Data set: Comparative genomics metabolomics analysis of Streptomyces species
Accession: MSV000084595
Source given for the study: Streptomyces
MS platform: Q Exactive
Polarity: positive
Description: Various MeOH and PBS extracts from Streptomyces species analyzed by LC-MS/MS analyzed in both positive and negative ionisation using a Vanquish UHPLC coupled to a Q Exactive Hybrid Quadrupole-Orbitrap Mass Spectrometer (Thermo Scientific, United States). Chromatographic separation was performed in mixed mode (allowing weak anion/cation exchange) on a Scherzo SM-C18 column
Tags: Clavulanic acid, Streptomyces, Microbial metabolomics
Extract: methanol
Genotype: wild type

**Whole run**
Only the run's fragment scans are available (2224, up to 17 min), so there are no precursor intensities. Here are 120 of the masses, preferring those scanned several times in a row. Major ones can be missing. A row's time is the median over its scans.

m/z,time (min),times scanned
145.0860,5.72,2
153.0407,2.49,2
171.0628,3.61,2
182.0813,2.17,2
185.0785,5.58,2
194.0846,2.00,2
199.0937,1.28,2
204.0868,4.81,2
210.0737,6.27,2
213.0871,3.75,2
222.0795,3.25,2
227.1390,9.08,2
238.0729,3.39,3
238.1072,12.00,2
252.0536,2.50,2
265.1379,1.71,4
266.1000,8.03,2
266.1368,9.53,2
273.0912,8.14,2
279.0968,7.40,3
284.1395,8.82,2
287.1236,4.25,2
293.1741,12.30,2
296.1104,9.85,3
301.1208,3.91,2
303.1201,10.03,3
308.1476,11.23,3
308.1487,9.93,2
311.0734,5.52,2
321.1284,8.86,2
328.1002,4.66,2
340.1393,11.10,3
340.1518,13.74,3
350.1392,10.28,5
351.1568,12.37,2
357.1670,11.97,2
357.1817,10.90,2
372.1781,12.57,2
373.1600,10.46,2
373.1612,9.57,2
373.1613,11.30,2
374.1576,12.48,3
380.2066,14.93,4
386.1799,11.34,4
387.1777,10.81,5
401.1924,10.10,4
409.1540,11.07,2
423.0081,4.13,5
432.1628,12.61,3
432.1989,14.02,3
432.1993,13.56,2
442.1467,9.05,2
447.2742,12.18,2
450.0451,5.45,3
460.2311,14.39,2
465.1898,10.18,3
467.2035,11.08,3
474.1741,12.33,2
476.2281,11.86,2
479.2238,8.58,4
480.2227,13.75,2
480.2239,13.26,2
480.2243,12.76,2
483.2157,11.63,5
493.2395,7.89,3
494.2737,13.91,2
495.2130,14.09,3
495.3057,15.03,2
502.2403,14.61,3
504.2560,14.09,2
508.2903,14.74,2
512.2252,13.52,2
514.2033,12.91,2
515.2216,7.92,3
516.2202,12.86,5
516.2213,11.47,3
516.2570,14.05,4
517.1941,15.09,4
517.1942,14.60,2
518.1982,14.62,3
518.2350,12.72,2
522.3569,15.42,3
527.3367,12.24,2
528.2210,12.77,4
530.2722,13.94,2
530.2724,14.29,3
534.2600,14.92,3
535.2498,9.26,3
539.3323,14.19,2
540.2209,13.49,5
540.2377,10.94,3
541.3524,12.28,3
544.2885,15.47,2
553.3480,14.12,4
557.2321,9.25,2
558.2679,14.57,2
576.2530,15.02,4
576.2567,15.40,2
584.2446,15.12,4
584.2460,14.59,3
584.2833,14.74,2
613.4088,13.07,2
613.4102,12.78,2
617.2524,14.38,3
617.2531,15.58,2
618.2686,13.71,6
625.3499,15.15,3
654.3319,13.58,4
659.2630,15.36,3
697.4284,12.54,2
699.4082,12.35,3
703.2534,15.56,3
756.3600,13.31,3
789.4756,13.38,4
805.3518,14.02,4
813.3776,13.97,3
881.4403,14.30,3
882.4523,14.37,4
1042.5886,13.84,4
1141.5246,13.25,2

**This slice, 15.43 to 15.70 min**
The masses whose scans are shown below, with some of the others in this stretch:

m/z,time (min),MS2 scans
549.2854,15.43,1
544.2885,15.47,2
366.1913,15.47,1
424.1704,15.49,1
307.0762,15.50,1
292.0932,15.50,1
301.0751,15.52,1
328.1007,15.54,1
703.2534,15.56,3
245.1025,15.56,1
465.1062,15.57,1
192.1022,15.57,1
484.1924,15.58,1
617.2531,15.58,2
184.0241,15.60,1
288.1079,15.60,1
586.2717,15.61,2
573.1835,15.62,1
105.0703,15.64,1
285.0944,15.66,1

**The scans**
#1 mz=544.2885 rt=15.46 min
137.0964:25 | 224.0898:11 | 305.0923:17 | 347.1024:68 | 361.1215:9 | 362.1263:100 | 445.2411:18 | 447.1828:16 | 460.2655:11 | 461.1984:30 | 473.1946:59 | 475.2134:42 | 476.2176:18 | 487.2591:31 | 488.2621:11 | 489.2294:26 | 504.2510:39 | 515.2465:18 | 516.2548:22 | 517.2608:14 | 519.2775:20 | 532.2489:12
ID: Small ions: 137.0964 C9H13O+. No formula scored well. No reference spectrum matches.

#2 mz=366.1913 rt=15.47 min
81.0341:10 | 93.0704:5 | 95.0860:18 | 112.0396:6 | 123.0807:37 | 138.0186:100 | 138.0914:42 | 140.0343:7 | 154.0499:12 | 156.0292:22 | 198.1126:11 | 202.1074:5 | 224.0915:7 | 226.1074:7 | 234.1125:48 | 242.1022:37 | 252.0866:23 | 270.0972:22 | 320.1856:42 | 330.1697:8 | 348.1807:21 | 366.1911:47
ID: C19H28NO6+; most likely C19H27NO6 as [M+H]+. No structure assigned.
Chance of each structure for C19H27NO6 [M+H]+:
  Harzianic acid, CCCC=CC=CC(O)=C1C(=O)C(CC(O)(C(=O)O)C(C)C)N(C)C1=O (45%)
  none of these (55%)
Fragment ions:
  366.1911 C19H28NO6+ precursor
  348.1807 C19H26NO5+ loss of H2O
  330.1697 C19H24NO4+ loss of 2 H2O
  320.1856 C18H26NO4+ loss of CH2O2
  270.0972 C12H16NO6+ loss of C7H12
  252.0866 C12H14NO5+ loss of C7H14O
  242.1022 C11H16NO5+ loss of C8H12O
  234.1125 C13H16NO3+ loss of C6H12O3
  226.1074 C11H16NO4+ loss of C8H12O2
  224.0915 C11H14NO4+ loss of C8H14O2
  202.1074 C9H16NO4+ loss of C10H12O2
  198.1126 C10H16NO3+ loss of C9H12O3
  156.0292 C6H6NO4+
  154.0499 C7H8NO3+
  140.0343 C6H6NO3+
  138.0914 C8H12NO+
  138.0186 C6H4NO3+
  123.0807 C8H11O+
  112.0396 C5H6NO2+
  95.0860 C7H11+
  93.0704 C7H9+
  81.0341 C5H5O+

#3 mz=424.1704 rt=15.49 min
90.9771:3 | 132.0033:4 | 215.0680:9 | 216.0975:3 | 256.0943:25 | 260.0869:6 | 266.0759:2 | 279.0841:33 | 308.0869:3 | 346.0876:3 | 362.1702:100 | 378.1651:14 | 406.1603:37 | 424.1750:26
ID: Precursor loses H2O to 406.1603, CH2O2 to 378.1651. No formula scored well. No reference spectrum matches.

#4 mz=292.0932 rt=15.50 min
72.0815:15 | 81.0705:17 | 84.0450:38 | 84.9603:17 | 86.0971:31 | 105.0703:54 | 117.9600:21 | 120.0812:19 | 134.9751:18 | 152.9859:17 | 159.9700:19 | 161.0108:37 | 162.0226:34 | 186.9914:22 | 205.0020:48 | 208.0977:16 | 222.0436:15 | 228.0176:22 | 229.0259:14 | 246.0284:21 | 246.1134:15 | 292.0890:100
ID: Small ions: 120.0812 C8H10N+, 105.0703 C8H9+, 86.0971 C5H12N+, 84.0450 C4H6NO+, 81.0705 C6H9+, 72.0815 C4H10N+. Possible markers: 120.0812 (phenylalanine immonium), 86.0971 (leucine or isoleucine immonium), 84.0450 (glutamate or glutamine fragment). No formula scored well. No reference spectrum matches.

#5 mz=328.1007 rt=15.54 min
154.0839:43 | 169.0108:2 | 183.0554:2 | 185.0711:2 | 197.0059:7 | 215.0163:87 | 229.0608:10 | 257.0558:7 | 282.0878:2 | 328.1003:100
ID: Ion formula probably C12H19NNaO8+.
Fragment ions:
  328.1003 C12H19NNaO8+ precursor
  215.0163 C6H8NaO7+ loss of C6H11NO
  197.0059 C6H6NaO6+ loss of C6H13NO2
  154.0839 C6H13NNaO2+ loss of C6H6O6

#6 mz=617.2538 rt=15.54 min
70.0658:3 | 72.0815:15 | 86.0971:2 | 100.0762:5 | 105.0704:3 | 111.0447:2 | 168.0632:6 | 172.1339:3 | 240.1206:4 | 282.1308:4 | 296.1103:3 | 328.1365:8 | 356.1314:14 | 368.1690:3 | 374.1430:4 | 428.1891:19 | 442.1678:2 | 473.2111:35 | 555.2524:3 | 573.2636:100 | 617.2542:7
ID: Precursor loses CO2 to 573.2636. Small ions: 100.0762 C5H10NO+, 72.0815 C4H10N+. No formula scored well. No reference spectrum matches.

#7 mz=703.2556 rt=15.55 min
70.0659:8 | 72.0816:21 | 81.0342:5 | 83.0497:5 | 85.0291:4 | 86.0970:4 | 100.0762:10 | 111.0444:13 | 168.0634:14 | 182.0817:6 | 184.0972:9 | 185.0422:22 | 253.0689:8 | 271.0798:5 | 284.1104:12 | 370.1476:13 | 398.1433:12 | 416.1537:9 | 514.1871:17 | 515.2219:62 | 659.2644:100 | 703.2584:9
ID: Small ions: 111.0444 C6H7O2+, 100.0762 C5H10NO+, 83.0497 C5H7O+, 81.0342 C5H5O+. No formula scored well. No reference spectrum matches.

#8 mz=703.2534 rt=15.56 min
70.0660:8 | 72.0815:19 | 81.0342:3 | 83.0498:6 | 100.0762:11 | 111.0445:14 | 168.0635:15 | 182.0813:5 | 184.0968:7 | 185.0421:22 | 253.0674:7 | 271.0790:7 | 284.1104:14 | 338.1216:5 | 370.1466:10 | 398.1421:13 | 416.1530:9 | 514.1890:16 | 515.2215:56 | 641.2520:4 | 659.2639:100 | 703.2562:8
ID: Precursor loses CO2 to 659.2639. Small ions: 111.0445 C6H7O2+, 100.0762 C5H10NO+, 83.0498 C5H7O+. No formula scored well. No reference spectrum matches.

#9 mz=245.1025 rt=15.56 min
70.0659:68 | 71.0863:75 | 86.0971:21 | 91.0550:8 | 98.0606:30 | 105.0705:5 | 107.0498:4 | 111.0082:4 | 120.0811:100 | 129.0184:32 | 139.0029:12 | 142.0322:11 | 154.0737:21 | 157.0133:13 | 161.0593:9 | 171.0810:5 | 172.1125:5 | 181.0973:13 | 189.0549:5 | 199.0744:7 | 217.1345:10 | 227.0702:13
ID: Small ions: 129.0184 C5H5O4+, 120.0811 C8H10N+, 98.0606 C5H8NO+, 91.0550 C7H7+, 86.0971 C5H12N+, 71.0863 C5H11+. Possible markers: 120.0811 (phenylalanine immonium), 86.0971 (leucine or isoleucine immonium). No formula scored well. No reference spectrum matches.

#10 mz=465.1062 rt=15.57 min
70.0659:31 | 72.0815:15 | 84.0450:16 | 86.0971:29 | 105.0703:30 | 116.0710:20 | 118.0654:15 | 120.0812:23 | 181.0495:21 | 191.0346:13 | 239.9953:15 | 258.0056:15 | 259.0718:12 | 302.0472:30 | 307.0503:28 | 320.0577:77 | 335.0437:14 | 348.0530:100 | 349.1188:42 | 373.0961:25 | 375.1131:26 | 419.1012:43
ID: Precursor loses CH2O2 to 419.1012. Small ions: 120.0812 C8H10N+, 118.0654 C8H8N+, 116.0710 C5H10NO2+, 105.0703 C8H9+, 86.0971 C5H12N+, 84.0450 C4H6NO+, 72.0815 C4H10N+. Possible markers: 120.0812 (phenylalanine immonium), 86.0971 (leucine or isoleucine immonium), 84.0450 (glutamate or glutamine fragment). No formula scored well. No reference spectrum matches.

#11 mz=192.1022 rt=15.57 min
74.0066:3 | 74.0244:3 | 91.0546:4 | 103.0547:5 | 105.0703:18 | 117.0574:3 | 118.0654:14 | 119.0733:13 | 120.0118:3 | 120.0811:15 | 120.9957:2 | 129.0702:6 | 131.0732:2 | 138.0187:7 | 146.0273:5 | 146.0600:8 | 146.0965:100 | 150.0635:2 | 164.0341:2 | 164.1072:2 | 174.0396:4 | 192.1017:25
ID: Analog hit: 2-Hydroxy-N-phenylpropanamide | CC(O)C(=O)Nc1ccccc1 | [M+H]+ | delta +26.0157 | +C2H2. (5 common, 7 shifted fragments) Likely C11H13NO2, observed as [M+H]+. The formula is firmer than the structure.
Fragment ions:
  192.1017 C11H14NO2+ precursor
  146.0965 C10H12N+ loss of CH2O2
  146.0600 C9H8NO+ loss of C2H6O
  129.0702 C10H9+ loss of CH5NO2
  120.0811 C8H10N+ loss of C3H4O2
  119.0733 C8H9N+•
  118.0654 C8H8N+ loss of C3H6O2
  105.0703 C8H9+ loss of C3H5NO2
  103.0547 C8H7+ loss of C3H7NO2
  91.0546 C7H7+ loss of C4H7NO2

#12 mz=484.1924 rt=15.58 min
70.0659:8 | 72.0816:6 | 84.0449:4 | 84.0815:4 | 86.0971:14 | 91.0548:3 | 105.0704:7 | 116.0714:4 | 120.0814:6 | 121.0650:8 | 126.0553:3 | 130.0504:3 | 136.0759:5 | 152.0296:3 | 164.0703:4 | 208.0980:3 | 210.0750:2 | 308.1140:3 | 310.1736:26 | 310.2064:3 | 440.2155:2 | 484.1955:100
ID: Small ions: 136.0759 C8H10NO+, 130.0504 C5H8NO3+, 126.0553 C6H8NO2+, 121.0650 C8H9O+, 120.0814 C8H10N+, 116.0714 C5H10NO2+, 105.0704 C8H9+, 91.0548 C7H7+, 86.0971 C5H12N+, 84.0449 C4H6NO+. Possible markers: 136.0759 (tyrosine immonium), 120.0814 (phenylalanine immonium), 86.0971 (leucine or isoleucine immonium). No formula scored well. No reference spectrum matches.

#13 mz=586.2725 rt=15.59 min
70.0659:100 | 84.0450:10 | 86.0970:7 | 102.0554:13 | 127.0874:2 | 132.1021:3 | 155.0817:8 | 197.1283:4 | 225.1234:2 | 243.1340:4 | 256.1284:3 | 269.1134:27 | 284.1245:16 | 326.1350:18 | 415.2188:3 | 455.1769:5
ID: C25H40N5O11+; most likely C25H39N5O11 as [M+H]+. No structure assigned. Class: Carboxylic acids and derivatives.
Fragment ions:
  455.1769 C19H27N4O9+ loss of C6H13NO2
  326.1350 C14H20N3O6+
  284.1245 C12H18N3O5+
  269.1134 C12H17N2O5+
  243.1340 C11H19N2O4+
  197.1283 C10H17N2O2+
  155.0817 C7H11N2O2+
  102.0554 C4H8NO2+
  86.0970 C5H12N+
  84.0450 C4H6NO+
  70.0659 C4H8N+

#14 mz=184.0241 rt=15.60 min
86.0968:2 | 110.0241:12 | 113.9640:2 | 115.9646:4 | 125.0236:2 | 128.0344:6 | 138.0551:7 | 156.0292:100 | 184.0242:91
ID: Ion formula probably C7H6NO5+. This spectrum alone may not be enough to confirm it.
Chance of each structure for C7H5NO5 [M+H]+:
  Chelidamic acid, O=C(O)c1cc(=O)cc(C(=O)O)[nH]1 (17%)
  6-formyloxy-4-oxo-1H-pyridine-2-carboxylic acid, O=COc1cc(=O)cc(C(=O)O)[nH]1 (3%)
  Enaminomycin A, NC1=C(C(=O)O)C(=O)C2OC2C1=O (3%)
  none of these (77%)
Fragment ions:
  184.0242 C7H6NO5+ precursor
  156.0292 C6H6NO4+ loss of CO
  128.0344 C5H6NO3+ loss of C2O2
  110.0241 C5H4NO2+ loss of C2H2O3

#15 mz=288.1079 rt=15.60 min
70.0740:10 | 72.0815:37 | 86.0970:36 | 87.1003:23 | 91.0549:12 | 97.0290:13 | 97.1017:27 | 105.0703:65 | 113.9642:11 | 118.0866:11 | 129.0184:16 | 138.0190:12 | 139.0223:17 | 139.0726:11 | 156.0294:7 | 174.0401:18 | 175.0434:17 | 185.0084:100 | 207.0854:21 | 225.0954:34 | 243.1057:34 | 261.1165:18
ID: Ion formula probably C12H18NO7+.
Fragment ions:
  185.0084 C7H5O6+ loss of C5H13NO
  174.0401 C6H8NO5+ loss of C6H10O2
  156.0294 C6H6NO4+ loss of C6H12O3
  138.0190 C6H4NO3+ loss of C6H14O4
  129.0184 C5H5O4+ loss of C7H13NO3
  118.0866 C5H12NO2+ loss of C7H6O5
  105.0703 C8H9+ loss of C4H9NO7
  97.1017 C7H13+ loss of C5H5NO7
  97.0290 C5H5O2+ loss of C7H13NO5
  91.0549 C7H7+ loss of C5H11NO7
  86.0970 C5H12N+
  72.0815 C4H10N+

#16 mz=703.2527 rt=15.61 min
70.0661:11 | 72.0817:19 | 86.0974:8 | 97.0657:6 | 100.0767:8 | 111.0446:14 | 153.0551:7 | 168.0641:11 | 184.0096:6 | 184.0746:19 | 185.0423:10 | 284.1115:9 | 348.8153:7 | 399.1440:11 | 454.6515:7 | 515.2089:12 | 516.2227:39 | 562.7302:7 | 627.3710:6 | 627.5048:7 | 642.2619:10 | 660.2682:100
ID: Small ions: 153.0551 C8H9O3+, 111.0446 C6H7O2+. No formula scored well. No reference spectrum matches.

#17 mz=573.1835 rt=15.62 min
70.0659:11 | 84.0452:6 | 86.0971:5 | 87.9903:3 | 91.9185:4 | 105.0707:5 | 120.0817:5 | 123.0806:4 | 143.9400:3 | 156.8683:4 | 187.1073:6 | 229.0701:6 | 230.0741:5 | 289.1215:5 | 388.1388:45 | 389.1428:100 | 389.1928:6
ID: Small ions: 105.0707 C8H9+, 86.0971 C5H12N+. No formula scored well. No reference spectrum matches.

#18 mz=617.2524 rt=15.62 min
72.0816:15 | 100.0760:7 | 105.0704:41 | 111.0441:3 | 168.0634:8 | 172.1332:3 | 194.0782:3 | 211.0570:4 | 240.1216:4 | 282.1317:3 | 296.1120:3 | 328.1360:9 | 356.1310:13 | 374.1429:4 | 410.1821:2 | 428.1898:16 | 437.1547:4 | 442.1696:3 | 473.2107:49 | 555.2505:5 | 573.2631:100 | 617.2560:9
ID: Precursor loses CO2 to 573.2631. Small ions: 105.0704 C8H9+, 100.0760 C5H10NO+. No formula scored well. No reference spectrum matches.

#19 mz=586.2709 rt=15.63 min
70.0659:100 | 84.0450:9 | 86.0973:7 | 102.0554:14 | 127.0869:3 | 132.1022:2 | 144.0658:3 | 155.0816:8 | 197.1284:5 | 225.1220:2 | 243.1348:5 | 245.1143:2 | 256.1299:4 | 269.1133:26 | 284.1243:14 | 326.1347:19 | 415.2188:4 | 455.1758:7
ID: C25H40N5O11+; most likely C25H39N5O11 as [M+H]+. No structure assigned. Class: Carboxylic acids and derivatives.
Fragment ions:
  326.1347 C14H20N3O6+
  284.1243 C12H18N3O5+
  269.1133 C12H17N2O5+
  256.1299 C11H18N3O4+
  243.1348 C11H19N2O4+
  197.1284 C10H17N2O2+
  155.0816 C7H11N2O2+
  102.0554 C4H8NO2+
  86.0973 C5H12N+
  84.0450 C4H6NO+
  70.0659 C4H8N+

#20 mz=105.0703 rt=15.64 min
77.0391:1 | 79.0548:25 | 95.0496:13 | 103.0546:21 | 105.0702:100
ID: Composition C8H9+; not identified further.

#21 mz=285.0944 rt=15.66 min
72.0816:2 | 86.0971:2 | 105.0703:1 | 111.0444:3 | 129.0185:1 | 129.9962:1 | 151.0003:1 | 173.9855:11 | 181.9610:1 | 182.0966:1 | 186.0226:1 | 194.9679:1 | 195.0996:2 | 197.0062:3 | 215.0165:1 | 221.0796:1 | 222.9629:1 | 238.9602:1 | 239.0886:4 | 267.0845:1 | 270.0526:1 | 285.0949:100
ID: Precursor loses CH2O2 to 239.0886. Small ions: 129.0185 C5H5O4+, 111.0444 C6H7O2+, 105.0703 C8H9+. No formula scored well. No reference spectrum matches.

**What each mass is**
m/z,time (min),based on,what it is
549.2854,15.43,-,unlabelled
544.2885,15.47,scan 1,unlabelled
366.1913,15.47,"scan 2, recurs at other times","probably C19H27NO6 [M+H]+ (perhaps background, or a peak's tail)"
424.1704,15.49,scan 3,unlabelled
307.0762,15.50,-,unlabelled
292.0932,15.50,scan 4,unlabelled
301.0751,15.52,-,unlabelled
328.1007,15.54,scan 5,tentatively C12H19NNaO8+
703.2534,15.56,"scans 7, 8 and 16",unlabelled
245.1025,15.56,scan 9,unlabelled
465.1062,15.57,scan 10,unlabelled
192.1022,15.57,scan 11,probably C11H13NO2 [M+H]+
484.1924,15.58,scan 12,unlabelled
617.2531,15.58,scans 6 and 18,unlabelled
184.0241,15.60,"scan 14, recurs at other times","tentatively C7H6NO5+ (perhaps background, or a peak's tail)"
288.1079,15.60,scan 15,tentatively C12H18NO7+
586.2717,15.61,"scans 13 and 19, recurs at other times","probably C25H39N5O11 [M+H]+ (perhaps background, or a peak's tail)"
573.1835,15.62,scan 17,unlabelled
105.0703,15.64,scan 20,probably C8H9+
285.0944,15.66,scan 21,unlabelled